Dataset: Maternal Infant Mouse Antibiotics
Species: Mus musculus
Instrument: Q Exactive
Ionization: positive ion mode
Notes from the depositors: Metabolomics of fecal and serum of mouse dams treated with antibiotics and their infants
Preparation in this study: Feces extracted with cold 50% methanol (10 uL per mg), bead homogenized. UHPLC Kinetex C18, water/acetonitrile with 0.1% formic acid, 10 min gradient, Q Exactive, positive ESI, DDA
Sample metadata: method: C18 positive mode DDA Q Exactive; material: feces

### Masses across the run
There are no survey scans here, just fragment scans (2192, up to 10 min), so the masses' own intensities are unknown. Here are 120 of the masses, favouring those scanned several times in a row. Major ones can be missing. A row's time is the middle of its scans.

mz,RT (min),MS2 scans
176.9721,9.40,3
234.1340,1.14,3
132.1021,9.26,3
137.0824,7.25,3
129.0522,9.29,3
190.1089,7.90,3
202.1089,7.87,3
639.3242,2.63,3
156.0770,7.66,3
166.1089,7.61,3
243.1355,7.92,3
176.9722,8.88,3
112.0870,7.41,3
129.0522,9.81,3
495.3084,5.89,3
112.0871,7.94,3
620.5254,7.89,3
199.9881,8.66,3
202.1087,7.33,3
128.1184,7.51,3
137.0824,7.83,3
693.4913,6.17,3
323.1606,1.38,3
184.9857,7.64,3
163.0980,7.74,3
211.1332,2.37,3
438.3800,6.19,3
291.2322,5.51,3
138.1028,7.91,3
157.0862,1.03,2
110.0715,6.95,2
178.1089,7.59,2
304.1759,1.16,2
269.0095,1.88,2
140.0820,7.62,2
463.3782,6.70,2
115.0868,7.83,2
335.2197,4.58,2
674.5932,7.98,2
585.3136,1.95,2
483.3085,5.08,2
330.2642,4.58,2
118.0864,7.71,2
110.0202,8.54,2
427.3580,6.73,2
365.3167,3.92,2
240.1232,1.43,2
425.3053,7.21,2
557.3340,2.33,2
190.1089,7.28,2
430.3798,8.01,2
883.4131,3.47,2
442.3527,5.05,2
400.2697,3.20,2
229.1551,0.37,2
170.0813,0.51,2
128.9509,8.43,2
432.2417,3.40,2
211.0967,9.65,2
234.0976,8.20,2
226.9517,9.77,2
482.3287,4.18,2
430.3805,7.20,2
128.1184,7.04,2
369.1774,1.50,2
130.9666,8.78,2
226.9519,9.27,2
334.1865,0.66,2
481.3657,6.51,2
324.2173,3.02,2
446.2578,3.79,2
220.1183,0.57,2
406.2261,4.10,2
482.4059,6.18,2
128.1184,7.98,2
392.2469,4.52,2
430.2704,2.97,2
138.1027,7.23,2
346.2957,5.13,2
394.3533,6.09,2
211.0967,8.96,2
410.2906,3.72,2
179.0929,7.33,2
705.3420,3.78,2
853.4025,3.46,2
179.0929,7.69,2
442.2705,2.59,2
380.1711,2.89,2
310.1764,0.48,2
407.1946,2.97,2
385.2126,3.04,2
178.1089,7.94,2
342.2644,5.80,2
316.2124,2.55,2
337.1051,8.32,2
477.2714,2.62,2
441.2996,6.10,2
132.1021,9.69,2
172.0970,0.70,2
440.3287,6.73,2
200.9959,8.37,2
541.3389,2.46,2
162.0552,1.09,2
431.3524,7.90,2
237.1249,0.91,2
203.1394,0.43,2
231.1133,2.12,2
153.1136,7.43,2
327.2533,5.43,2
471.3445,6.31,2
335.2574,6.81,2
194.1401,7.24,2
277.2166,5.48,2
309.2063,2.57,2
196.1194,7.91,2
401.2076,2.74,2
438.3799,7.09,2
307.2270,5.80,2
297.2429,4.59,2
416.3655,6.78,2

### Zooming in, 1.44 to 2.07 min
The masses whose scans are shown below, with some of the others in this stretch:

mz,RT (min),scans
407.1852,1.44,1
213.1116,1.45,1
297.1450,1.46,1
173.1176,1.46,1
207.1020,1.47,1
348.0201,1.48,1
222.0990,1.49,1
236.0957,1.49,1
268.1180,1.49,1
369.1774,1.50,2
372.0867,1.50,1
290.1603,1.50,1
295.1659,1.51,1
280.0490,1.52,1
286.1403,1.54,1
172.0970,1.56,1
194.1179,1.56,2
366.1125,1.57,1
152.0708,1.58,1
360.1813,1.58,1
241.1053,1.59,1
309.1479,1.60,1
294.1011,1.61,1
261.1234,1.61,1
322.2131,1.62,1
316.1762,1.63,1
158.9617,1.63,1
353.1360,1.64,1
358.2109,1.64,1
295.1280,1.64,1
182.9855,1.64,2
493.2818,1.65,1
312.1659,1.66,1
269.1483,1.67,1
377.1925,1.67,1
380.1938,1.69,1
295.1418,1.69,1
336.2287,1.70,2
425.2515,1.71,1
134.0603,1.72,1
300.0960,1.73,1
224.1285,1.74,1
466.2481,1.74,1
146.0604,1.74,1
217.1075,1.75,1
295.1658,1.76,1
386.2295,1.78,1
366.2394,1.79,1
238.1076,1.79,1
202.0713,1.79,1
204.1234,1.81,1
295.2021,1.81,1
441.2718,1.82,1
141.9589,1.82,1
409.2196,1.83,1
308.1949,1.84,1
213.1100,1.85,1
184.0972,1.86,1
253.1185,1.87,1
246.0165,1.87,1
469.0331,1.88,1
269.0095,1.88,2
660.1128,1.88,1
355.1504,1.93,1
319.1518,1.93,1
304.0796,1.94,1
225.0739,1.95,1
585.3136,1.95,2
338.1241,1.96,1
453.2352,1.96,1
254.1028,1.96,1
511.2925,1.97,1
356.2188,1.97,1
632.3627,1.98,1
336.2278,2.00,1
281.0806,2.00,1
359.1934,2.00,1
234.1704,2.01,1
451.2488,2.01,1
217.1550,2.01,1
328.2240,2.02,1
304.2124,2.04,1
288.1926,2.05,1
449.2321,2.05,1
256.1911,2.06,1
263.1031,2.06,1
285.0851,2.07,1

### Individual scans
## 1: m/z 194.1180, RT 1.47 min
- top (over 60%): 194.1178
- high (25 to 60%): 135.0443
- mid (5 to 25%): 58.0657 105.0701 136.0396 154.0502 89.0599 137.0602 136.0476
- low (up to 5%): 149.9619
Best ion formula, uncertain: C11H16NO2+. (p = 0.66).
Peak assignments:
- m/z 194.1178 precursor
- m/z 137.0602 C8H9O2+ loss of C3H7N
- m/z 136.0396 C7H6NO2+ loss of C4H10
- m/z 135.0443 C8H7O2+ loss of C3H9N
- m/z 105.0701 C8H9+ loss of C3H7NO2
- m/z 58.0657 C3H8N+ loss of C8H8O2
Chance of each structure for C11H16NO2 [M]+:
- (3-carboxyphenyl)methyl-trimethylazanium, C[N+](C)(C)Cc1cccc(C(=O)O)c1, p=0.35
- (4-carboxyphenyl)methyl-trimethylazanium, C[N+](C)(C)Cc1ccc(C(=O)O)cc1, p=0.05
- other, p=0.60

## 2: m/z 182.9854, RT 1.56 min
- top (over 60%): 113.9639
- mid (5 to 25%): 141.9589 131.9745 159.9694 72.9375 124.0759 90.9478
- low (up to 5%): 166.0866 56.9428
Reads as inorganic or metal-containing ion. (p = 0.80)

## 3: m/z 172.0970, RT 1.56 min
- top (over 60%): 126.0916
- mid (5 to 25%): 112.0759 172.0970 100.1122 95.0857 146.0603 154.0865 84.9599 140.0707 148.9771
Ion C8H14NO3+, likely [M+H]+ of C8H13NO3; structure open. (p = 0.93).
Peak assignments:
- m/z 172.0970 precursor
- m/z 154.0865 C8H12NO2+ loss of H2O
- m/z 140.0707 C7H10NO2+ loss of CH4O
- m/z 126.0916 C7H12NO+ loss of CH2O2
- m/z 112.0759 C6H10NO+ loss of C2H4O2
- m/z 100.1122 C6H14N+ loss of C2O3
- m/z 95.0857 C7H11+ loss of CH3NO3

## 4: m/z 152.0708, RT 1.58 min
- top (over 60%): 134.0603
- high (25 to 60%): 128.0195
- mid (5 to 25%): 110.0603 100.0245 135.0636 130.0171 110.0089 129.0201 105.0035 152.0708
Ion formula C8H10NO2+; adduct and structure open. (p = 0.99).
Peak assignments:
- m/z 152.0708 precursor
- m/z 134.0603 C8H8NO+ loss of H2O
- m/z 110.0603 C6H8NO+ loss of C2H2O

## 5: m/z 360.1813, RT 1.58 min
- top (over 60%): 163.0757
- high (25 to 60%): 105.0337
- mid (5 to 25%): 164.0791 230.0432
[M+NH4]+ of C20H22O5; best candidate, uncertain: Di(propylene glycol) dibenzoate, CC(COCC(C)OC(=O)c1ccccc1)OC(=O)c1ccccc1. (p = 0.62). Class: Benzene and substituted derivatives.
Peak assignments:
- m/z 163.0757 C10H11O2+ loss of C10H15NO3
- m/z 105.0337 C7H5O+
Chance of each structure for C20H22O5 [M+NH4]+:
- Di(propylene glycol) dibenzoate, CC(COCC(C)OC(=O)c1ccccc1)OC(=O)c1ccccc1, p=0.62
- 2-(2-benzoyloxypropoxy)propyl benzoate, CC(COC(=O)c1ccccc1)OCC(C)OC(=O)c1ccccc1, p=0.14
- 2-(1-benzoyloxypropan-2-yloxy)propyl benzoate, CC(COC(=O)c1ccccc1)OC(C)COC(=O)c1ccccc1, p=0.06
- 3-(3-benzoyloxypropoxy)propyl benzoate, O=C(OCCCOCCCOC(=O)c1ccccc1)c1ccccc1, p=0.04
- other, p=0.14

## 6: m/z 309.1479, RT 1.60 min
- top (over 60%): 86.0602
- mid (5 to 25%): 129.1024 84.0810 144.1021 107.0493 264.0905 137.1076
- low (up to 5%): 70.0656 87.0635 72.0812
Ranked ion formulas (unconfirmed): C12H25N2O5S+ 0.46. Fragments with one fitting formula: 144.1021 C7H14NO2+, 137.1076 C8H13N2+, 129.1024 C6H13N2O+, 107.0493 C7H7O+, 86.0602 C4H8NO+, 84.0810 C5H10N+.

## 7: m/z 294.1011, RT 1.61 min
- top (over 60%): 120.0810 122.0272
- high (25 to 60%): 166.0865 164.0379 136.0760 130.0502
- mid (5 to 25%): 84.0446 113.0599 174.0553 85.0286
Ranked ion formulas (unconfirmed): C11H20NO6S+ 0.84. The first would be C11H19NO6S as [M+H]+. Under C11H20NO6S+: assigned ions: 174.0553 C10H8NO2+, 166.0865 C9H12NO2+, 164.0379 C5H10NO3S+, 136.0760 C8H10NO+, 130.0502 C5H8NO3+, 122.0272 C3H8NO2S+, 120.0810 C8H10N+, 113.0599 C6H9O2+, 85.0286 C4H5O2+, 84.0446 C4H6NO+.

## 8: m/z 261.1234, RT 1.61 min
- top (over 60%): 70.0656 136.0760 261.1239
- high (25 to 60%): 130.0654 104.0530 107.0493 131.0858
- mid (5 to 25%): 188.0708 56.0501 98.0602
Ion formula C14H17N2O3+; adduct and structure open. (p = 1.00). Class: Carboxylic acids and derivatives.
Peak assignments:
- m/z 261.1239 precursor
- m/z 188.0708 C11H10NO2+ loss of C3H7NO
- m/z 136.0760 C8H10NO+ loss of C6H7NO2
- m/z 131.0858 C10H11+ loss of C4H6N2O3
- m/z 130.0654 C9H8N+ loss of C5H9NO3
- m/z 107.0493 C7H7O+ loss of C7H10N2O2
- m/z 98.0602 C5H8NO+ loss of C9H9NO2
- m/z 70.0656 C4H8N+ loss of C10H9NO3
- m/z 56.0501 C3H6N+

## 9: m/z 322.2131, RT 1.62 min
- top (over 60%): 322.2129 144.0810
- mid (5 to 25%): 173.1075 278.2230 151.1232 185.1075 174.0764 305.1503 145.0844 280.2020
Best ion formula, uncertain: C17H28N3O3+. (p = 0.66).
Peak assignments:
- m/z 322.2129 precursor
- m/z 280.2020 C15H26N3O2+ loss of C2H2O
- m/z 278.2230 C16H28N3O+ loss of CO2
- m/z 173.1075 C11H13N2+ loss of C6H15NO3
- m/z 151.1232 C9H15N2+ loss of C8H13NO3
- m/z 144.0810 C10H10N+ loss of C7H18N2O3

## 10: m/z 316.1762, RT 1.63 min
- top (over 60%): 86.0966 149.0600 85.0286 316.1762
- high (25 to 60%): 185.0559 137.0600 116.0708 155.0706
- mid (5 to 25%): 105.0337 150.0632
[M+H]+ of CAR 8:2;O2, C15H25NO6 (rule-based lipid annotation).
Peak assignments:
- m/z 316.1762 precursor
- m/z 155.0706 C8H11O3+ loss of C7H15NO3
- m/z 149.0600 C9H9O2+
- m/z 137.0600 C8H9O2+ loss of C7H17NO4
- m/z 116.0708 C5H10NO2+
- m/z 105.0337 C7H5O+
- m/z 86.0966 C5H12N+
- m/z 85.0286 C4H5O2+

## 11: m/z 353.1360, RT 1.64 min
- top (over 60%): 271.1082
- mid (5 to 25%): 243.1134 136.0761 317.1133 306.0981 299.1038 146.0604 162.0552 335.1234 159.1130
Ranked ion formulas (unconfirmed): C17H17N6O3+ 0.45. Neutral losses: 3 H2O to 299.1038. Fragments with one fitting formula: 159.1130 C7H15N2O2+, 136.0761 C8H10NO+. Commonly read as 136.0761 (tyrosine immonium), though other structures fit.

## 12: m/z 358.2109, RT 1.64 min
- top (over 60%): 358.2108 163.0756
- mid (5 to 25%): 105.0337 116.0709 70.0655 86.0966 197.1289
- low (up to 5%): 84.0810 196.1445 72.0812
Ion C18H29N3NaO3+, likely [M+Na]+ of C18H29N3O3; structure open. Another ion of the same compound would help confirm this. (p = 0.80).
Peak assignments:
- m/z 358.2108 precursor
- m/z 197.1289 C10H17N2O2+ loss of C8H12NNaO
- m/z 196.1445 C10H18N3O+ loss of C8H11NaO2
- m/z 163.0756 C10H11O2+ loss of C8H18N3NaO
- m/z 116.0709 C5H10NO2+
- m/z 105.0337 C7H5O+
- m/z 86.0966 C5H12N+
- m/z 84.0810 C5H10N+
- m/z 72.0812 C4H10N+
- m/z 70.0655 C4H8N+

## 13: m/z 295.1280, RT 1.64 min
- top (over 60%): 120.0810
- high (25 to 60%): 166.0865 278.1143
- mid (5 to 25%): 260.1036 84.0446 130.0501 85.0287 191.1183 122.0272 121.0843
[M+H]+ of C14H18N2O5; a weak lead is Glutamylphenylalanine, NC(CCC(=O)NC(Cc1ccccc1)C(=O)O)C(=O)O or something close to it. (p = 0.58).
Peak assignments:
- m/z 191.1183 C11H15N2O+ loss of C3H4O4
- m/z 166.0865 C9H12NO2+ loss of C5H7NO3
- m/z 130.0501 C5H8NO3+ loss of C9H11NO2
- m/z 120.0810 C8H10N+ loss of C6H9NO5
- m/z 85.0287 C4H5O2+
- m/z 84.0446 C4H6NO+
Chance of each structure for C14H18N2O5 [M+H]+:
- Glutamylphenylalanine, NC(CCC(=O)NC(Cc1ccccc1)C(=O)O)C(=O)O, p=0.18
- other, p=0.82

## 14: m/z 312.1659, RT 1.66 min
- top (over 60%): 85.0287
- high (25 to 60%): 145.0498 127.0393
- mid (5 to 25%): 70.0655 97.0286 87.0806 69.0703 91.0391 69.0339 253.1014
Ion formula C12H26NO8+; adduct and structure open. (p = 1.00).
Peak assignments:
- m/z 145.0498 C6H9O4+
- m/z 127.0393 C6H7O3+
- m/z 97.0286 C5H5O2+
- m/z 91.0391 C3H7O3+
- m/z 87.0806 C5H11O+
- m/z 85.0287 C4H5O2+
- m/z 69.0703 C5H9+
- m/z 69.0339 C4H5O+

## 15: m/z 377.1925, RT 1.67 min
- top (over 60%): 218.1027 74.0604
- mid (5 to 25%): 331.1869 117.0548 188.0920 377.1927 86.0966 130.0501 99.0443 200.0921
Ion C16H29N2O8+, likely [M+H]+ of C16H28N2O8; structure open. (p = 0.80).
Peak assignments:
- m/z 377.1927 precursor
- m/z 331.1869 C15H27N2O6+ loss of CH2O2
- m/z 218.1027 C9H16NO5+ loss of C7H13NO3
- m/z 200.0921 C9H14NO4+ loss of C7H15NO4
- m/z 188.0920 C8H14NO4+ loss of C8H15NO4
- m/z 130.0501 C5H8NO3+
- m/z 117.0548 C5H9O3+
- m/z 99.0443 C5H7O2+
- m/z 86.0966 C5H12N+
- m/z 74.0604 C3H8NO+

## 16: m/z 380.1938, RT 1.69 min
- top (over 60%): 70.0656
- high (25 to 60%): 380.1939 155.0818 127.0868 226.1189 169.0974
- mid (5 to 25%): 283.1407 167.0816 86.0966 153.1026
Appears at about the same time as scan 12, and the two masses fit one molecule, C18H29N3O3, as [M+Na]+ there and [M+2Na-H]+ here. From this scan alone: Ranked ion formulas (unconfirmed): C17H26N5O5+ 0.08. Fragments with one fitting formula: 169.0974 C8H13N2O2+, 167.0816 C8H11N2O2+, 155.0818 C7H11N2O2+, 153.1026 C8H13N2O+, 127.0868 C6H11N2O+, 86.0966 C5H12N+, 70.0656 C4H8N+. Commonly read as 86.0966 (leucine or isoleucine immonium), 70.0656 (proline immonium), though other structures fit.

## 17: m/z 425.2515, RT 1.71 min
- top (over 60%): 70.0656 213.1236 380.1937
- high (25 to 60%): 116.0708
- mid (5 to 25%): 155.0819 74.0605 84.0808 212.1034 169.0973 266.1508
Ranked ion formulas (unconfirmed): C19H33N6O5+ 0.13. Neutral losses: C2H7N to 380.1937. Fragments with one fitting formula: 169.0973 C8H13N2O2+, 155.0819 C7H11N2O2+, 116.0708 C5H10NO2+, 84.0808 C5H10N+, 74.0605 C3H8NO+, 70.0656 C4H8N+. Commonly read as 70.0656 (proline immonium), though other structures fit.

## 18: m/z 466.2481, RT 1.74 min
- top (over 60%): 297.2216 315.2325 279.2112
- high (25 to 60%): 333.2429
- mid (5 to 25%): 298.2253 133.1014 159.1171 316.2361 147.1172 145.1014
Fragments with one fitting formula: 159.1171 C12H15+, 147.1172 C11H15+, 145.1014 C11H13+, 133.1014 C10H13+.

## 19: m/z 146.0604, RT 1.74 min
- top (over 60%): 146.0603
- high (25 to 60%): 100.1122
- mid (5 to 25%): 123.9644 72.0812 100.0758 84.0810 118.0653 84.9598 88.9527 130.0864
Best ion formula, uncertain: C9H8NO+. A better scan would help confirm this.

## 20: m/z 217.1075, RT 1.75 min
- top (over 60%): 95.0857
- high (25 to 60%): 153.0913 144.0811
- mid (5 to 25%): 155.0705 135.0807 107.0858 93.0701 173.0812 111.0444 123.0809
Best ion formula, uncertain: C10H17O5+. (p = 0.80).
Peak assignments:
- m/z 173.0812 C8H13O4+ loss of C2H4O
- m/z 155.0705 C8H11O3+ loss of C2H6O2
- m/z 153.0913 C9H13O2+ loss of CH2O2 + H2O
- m/z 135.0807 C9H11O+
- m/z 123.0809 C8H11O+ loss of C2H6O4
- m/z 111.0444 C6H7O2+ loss of C4H10O3
- m/z 107.0858 C8H11+ loss of C2H6O5
- m/z 95.0857 C7H11+ loss of C3H6O5
- m/z 93.0701 C7H9+ loss of C3H8O5

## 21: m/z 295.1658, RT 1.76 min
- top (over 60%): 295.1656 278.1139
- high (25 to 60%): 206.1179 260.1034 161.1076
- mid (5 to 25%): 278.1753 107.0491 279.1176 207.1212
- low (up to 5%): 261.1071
Ion formula C15H23N2O4+; adduct and structure open. A better scan would help confirm this.

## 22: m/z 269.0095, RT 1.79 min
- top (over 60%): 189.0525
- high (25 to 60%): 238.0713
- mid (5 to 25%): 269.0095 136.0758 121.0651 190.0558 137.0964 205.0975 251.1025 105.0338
Ion C9H10NaO6S+, likely [M+Na]+ of C9H10O6S; structure open. A better scan would help confirm this. (p = 0.89).
Peak assignments:
- m/z 269.0095 precursor
- m/z 189.0525 C9H10NaO3+ loss of SO3
- m/z 121.0651 C8H9O+ loss of CHNaO5S
- m/z 105.0338 C7H5O+ loss of C2H5NaO5S

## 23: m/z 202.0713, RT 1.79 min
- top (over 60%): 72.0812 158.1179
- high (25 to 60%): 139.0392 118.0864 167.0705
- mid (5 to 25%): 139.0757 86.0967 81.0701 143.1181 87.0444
Best ion formula, uncertain: C8H12NO5+. (p = 0.88).
Peak assignments:
- m/z 139.0392 C7H7O3+ loss of CH5NO2
- m/z 118.0864 C5H12NO2+ loss of C3O3
- m/z 87.0444 C4H7O2+ loss of C4H5NO3
- m/z 86.0967 C5H12N+ loss of C3O5
- m/z 81.0701 C6H9+ loss of C2H3NO5
- m/z 72.0812 C4H10N+ loss of C4H2O5
Chance of each structure for C8H8O5 [M+NH4]+:
- 3,4-Dihydroxymandelic acid, O=C(O)C(O)c1ccc(O)c(O)c1, p=0.10
- other, p=0.90

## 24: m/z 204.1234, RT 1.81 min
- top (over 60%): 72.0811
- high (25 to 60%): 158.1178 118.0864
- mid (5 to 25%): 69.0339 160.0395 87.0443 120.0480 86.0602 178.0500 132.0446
Ion formula C9H18NO4+; adduct and structure open. (p = 1.00). Class: Carboxylic acids and derivatives.
Peak assignments:
- m/z 158.1178 C8H16NO2+ loss of CH2O2
- m/z 118.0864 C5H12NO2+ loss of C4H6O2
- m/z 87.0443 C4H7O2+ loss of C5H11NO2
- m/z 86.0602 C4H8NO+ loss of C5H10O3
- m/z 72.0811 C4H10N+ loss of C5H8O4
- m/z 69.0339 C4H5O+ loss of C5H13NO3

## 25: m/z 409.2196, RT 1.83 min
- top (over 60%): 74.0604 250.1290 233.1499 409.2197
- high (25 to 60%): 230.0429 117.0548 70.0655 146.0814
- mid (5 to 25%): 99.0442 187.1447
Best ion formula, uncertain: C17H33N2O9+. (p = 0.50).
Peak assignments:
- m/z 409.2197 precursor
- m/z 250.1290 C10H20NO6+ loss of C7H13NO3
- m/z 233.1499 C10H21N2O4+ loss of C7H12O5
- m/z 187.1447 C9H19N2O2+
- m/z 146.0814 C6H12NO3+
- m/z 117.0548 C5H9O3+
- m/z 99.0442 C5H7O2+
- m/z 74.0604 C3H8NO+
- m/z 70.0655 C4H8N+

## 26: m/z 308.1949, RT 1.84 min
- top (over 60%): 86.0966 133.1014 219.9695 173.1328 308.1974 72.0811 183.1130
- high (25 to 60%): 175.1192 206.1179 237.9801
Best ion formula, uncertain: C16H26N3O3+. (p = 0.72).
Peak assignments:
- m/z 308.1974 precursor
- m/z 206.1179 C12H16NO2+ loss of C4H10N2O
- m/z 183.1130 C9H15N2O2+ loss of C7H11NO
- m/z 173.1328 C13H17+ loss of C3H9N3O3
- m/z 133.1014 C10H13+ loss of C6H13N3O3
- m/z 86.0966 C5H12N+
- m/z 72.0811 C4H10N+

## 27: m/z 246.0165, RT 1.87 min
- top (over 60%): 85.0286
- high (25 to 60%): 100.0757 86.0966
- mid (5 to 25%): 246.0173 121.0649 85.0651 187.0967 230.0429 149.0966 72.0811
Fragments with one fitting formula: 85.0286 C4H5O2+.

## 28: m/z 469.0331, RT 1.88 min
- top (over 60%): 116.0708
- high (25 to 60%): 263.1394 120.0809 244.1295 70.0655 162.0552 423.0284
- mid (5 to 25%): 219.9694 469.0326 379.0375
Neutral losses: CH2O2 to 423.0284. Fragments with one fitting formula: 120.0809 C8H10N+, 116.0708 C5H10NO2+, 70.0655 C4H8N+. Commonly read as 120.0809 (phenylalanine immonium), 70.0655 (proline immonium), though other structures fit.

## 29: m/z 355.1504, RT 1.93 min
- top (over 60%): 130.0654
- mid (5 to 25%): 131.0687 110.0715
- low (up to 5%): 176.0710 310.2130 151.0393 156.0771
Ion C16H23N2O7+, likely [M+NH4]+ of C16H19NO7; structure open. (p = 0.81). Class: Indoles and derivatives.
Peak assignments:
- m/z 176.0710 C10H10NO2+ loss of C6H13NO5
- m/z 130.0654 C9H8N+
Chance of each structure for C16H19NO7 [M+NH4]+:
- 1-DL-(Indole-3-acetyl)-myo-inositol, O=C(Cc1c[nH]c2ccccc12)OC1C(O)C(O)C(O)C(O)C1O, p=0.35
- (2,3,4,5,6-pentahydroxycyclohexyl) 2-(1H-indol-2-yl)acetate, O=C(Cc1cc2ccccc2[nH]1)OC1C(O)C(O)C(O)C(O)C1O, p=0.03
- other, p=0.62

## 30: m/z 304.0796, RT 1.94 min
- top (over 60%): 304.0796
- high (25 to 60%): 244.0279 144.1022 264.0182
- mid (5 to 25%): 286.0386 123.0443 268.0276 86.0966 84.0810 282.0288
Best ion formula, uncertain: C13H15NNaO6+. Another ion of the same compound would help confirm this.

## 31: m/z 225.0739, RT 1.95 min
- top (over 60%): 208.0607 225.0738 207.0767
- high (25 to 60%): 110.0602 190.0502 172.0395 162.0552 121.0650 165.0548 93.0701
Best ion formula, uncertain: C9H14NaO5+. Another ion of the same compound would help confirm this. Some main peaks are unassigned, so the spectrum may be mixed.

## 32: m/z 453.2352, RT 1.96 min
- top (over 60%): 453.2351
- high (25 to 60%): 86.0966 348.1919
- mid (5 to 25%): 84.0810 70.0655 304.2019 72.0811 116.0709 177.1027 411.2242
Best ion formula, uncertain: C21H33N4O7+. (p = 0.61).
Peak assignments:
- m/z 453.2351 precursor
- m/z 411.2242 C19H31N4O6+ loss of C2H2O
- m/z 348.1919 C18H26N3O4+ loss of C3H7NO3
- m/z 304.2019 C17H26N3O2+ loss of C4H7NO5
- m/z 177.1027 C10H13N2O+
- m/z 116.0709 C5H10NO2+
- m/z 86.0966 C5H12N+
- m/z 84.0810 C5H10N+
- m/z 72.0811 C4H10N+
- m/z 70.0655 C4H8N+

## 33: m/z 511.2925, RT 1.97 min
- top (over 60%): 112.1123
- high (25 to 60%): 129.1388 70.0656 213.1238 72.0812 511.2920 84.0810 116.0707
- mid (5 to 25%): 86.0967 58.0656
Best ion formula, uncertain: C28H39N4O5+. (p = 0.66).
Peak assignments:
- m/z 511.2920 precursor
- m/z 213.1238 C10H17N2O3+
- m/z 129.1388 C7H17N2+
- m/z 116.0707 C5H10NO2+
- m/z 112.1123 C7H14N+
- m/z 86.0967 C5H12N+
- m/z 84.0810 C5H10N+
- m/z 72.0812 C4H10N+
- m/z 70.0656 C4H8N+
- m/z 58.0656 C3H8N+

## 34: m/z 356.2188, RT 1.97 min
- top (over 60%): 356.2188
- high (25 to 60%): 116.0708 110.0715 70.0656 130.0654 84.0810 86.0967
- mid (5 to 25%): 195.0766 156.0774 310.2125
Ion formula C17H30N3O5+; adduct and structure open. A better scan would help confirm this. (p = 0.96).
Peak assignments:
- m/z 356.2188 precursor
- m/z 310.2125 C16H28N3O3+ loss of CH2O2
- m/z 195.0766 C9H11N2O3+ loss of C8H19NO2
- m/z 156.0774 C6H10N3O2+
- m/z 130.0654 C9H8N+
- m/z 116.0708 C5H10NO2+
- m/z 110.0715 C5H8N3+
- m/z 86.0967 C5H12N+
- m/z 84.0810 C5H10N+
- m/z 70.0656 C4H8N+

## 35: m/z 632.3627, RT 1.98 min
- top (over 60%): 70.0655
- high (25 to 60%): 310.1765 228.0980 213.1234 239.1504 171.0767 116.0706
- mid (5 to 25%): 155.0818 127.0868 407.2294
Best ion formula, uncertain: C27H50N7O10+. A better scan would help confirm this. (p = 0.74).
Peak assignments:
- m/z 310.1765 C15H24N3O4+
- m/z 239.1504 C11H19N4O2+
- m/z 228.0980 C9H14N3O4+
- m/z 213.1234 C10H17N2O3+
- m/z 171.0767 C7H11N2O3+
- m/z 155.0818 C7H11N2O2+
- m/z 127.0868 C6H11N2O+
- m/z 116.0706 C5H10NO2+
- m/z 70.0655 C4H8N+

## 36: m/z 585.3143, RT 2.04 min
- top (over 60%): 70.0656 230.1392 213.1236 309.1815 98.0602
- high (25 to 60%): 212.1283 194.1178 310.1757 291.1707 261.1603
Ion C27H45N4O10+, likely [M+H]+ of C27H44N4O10; structure open. (p = 0.84).
Peak assignments:
- m/z 310.1757 C15H24N3O4+
- m/z 309.1815 C16H25N2O4+
- m/z 291.1707 C16H23N2O3+
- m/z 261.1603 C15H21N2O2+
- m/z 230.1392 C11H20NO4+
- m/z 213.1236 C10H17N2O3+
- m/z 212.1283 C11H18NO3+
- m/z 194.1178 C11H16NO2+
- m/z 98.0602 C5H8NO+
- m/z 70.0656 C4H8N+
Chance of each structure for C27H44N4O10 [M+H]+:
- CC(C)CC(NCC(=O)C(O)C(O)C(O)CO)C(=O)N1CCCC1C(=O)N1CCCC1C(=O)N1CCCC1C(=O)O (in silico), p=0.11
- CCC(C)C(NCC(=O)C(O)C(O)C(O)CO)C(=O)N1CCCC1C(=O)N1CCCC1C(=O)N1CCCC1C(=O)O (in silico), p=0.03
- other, p=0.86

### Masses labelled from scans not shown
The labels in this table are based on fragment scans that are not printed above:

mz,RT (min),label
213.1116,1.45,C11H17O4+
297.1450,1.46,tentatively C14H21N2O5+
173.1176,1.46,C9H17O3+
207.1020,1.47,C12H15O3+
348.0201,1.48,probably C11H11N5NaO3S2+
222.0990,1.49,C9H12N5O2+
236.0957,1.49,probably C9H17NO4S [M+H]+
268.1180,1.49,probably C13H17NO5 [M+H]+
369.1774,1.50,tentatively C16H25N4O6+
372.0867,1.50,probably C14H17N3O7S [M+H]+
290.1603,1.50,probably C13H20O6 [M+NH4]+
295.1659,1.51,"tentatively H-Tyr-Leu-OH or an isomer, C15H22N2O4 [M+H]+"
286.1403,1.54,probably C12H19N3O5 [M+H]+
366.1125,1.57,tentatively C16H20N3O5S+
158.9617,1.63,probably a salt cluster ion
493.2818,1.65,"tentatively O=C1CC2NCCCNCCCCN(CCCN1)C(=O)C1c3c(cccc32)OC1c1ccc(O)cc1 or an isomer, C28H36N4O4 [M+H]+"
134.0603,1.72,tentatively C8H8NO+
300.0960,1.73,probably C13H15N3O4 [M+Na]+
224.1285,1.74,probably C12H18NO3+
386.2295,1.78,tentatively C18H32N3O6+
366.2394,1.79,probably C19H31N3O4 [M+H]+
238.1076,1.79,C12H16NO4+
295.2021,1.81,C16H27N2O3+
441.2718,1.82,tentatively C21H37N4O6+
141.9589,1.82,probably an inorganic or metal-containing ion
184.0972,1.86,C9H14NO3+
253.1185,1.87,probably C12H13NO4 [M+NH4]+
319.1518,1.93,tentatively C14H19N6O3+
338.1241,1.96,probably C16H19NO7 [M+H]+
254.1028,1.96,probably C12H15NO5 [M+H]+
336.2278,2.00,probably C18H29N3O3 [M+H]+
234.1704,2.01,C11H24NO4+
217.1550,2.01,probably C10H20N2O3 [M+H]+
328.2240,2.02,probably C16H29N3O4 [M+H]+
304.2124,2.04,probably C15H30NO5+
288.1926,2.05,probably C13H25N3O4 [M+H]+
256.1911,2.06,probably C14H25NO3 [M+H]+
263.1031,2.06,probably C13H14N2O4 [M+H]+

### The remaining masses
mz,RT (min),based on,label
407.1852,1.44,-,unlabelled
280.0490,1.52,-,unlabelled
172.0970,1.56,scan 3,probably C8H13NO3 [M+H]+
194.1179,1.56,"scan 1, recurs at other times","tentatively C11H16NO2+ (perhaps background, or a peak's tail)"
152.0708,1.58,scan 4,C8H10NO2+
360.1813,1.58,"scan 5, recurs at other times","tentatively Di(propylene glycol) dibenzoate, C20H22O5 [M+NH4]+, usually a lab contaminant (perhaps background, or a peak's tail)"
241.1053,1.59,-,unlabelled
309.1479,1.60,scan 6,unlabelled
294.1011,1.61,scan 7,unlabelled
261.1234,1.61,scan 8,C14H17N2O3+
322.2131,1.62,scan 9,tentatively C17H28N3O3+
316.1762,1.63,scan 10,"CAR 8:2;O2, C15H25NO6 [M+H]+"
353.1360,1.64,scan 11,unlabelled
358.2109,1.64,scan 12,probably C18H29N3O3 [M+Na]+
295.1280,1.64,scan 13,"tentatively Glutamylphenylalanine or an isomer, C14H18N2O5 [M+H]+"
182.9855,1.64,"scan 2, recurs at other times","probably an inorganic or metal-containing ion (perhaps background, or a peak's tail)"
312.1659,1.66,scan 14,C12H26NO8+
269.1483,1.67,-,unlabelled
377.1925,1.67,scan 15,probably C16H28N2O8 [M+H]+
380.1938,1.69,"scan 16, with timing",probably [M+2Na-H]+ of the molecule that gives 358.2109 (C18H29N3O3)
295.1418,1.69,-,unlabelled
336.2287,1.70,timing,probably [M+H]+ of the molecule that gives 358.2109 (C18H29N3O3)
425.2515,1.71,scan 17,unlabelled
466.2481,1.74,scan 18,unlabelled
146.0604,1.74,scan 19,tentatively C9H8NO+
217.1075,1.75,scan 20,tentatively C10H17O5+
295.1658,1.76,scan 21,probably C15H23N2O4+
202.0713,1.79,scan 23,tentatively C8H12NO5+
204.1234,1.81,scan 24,C9H18NO4+
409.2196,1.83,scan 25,tentatively C17H33N2O9+
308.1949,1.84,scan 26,tentatively C16H26N3O3+
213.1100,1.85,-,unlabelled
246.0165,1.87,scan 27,unlabelled
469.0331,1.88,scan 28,unlabelled
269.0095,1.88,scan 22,probably C9H10O6S [M+Na]+
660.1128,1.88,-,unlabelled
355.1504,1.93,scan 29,probably C16H19NO7 [M+NH4]+
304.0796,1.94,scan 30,tentatively C13H15NNaO6+
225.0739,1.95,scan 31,tentatively C9H14NaO5+ (the spectrum may be mixed)
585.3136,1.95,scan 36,probably C27H44N4O10 [M+H]+
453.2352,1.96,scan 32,tentatively C21H33N4O7+
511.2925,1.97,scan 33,tentatively C28H39N4O5+
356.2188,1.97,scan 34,probably C17H30N3O5+
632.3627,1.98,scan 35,tentatively C27H50N7O10+
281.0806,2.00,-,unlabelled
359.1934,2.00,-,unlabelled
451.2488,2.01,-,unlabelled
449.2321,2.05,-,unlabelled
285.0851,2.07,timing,probably [M+Na]+ of the molecule that gives 263.1031 (C13H14N2O4)

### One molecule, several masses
- At 1.64 min, 3 masses probably come from one molecule, C18H29N3O3: 358.2109 [M+Na]+, 336.2287 [M+H]+ and 380.1938 [M+2Na-H]+.
- At 2.06 min, 2 masses probably come from one molecule, C13H14N2O4: 263.1031 [M+H]+ and 285.0851 [M+Na]+.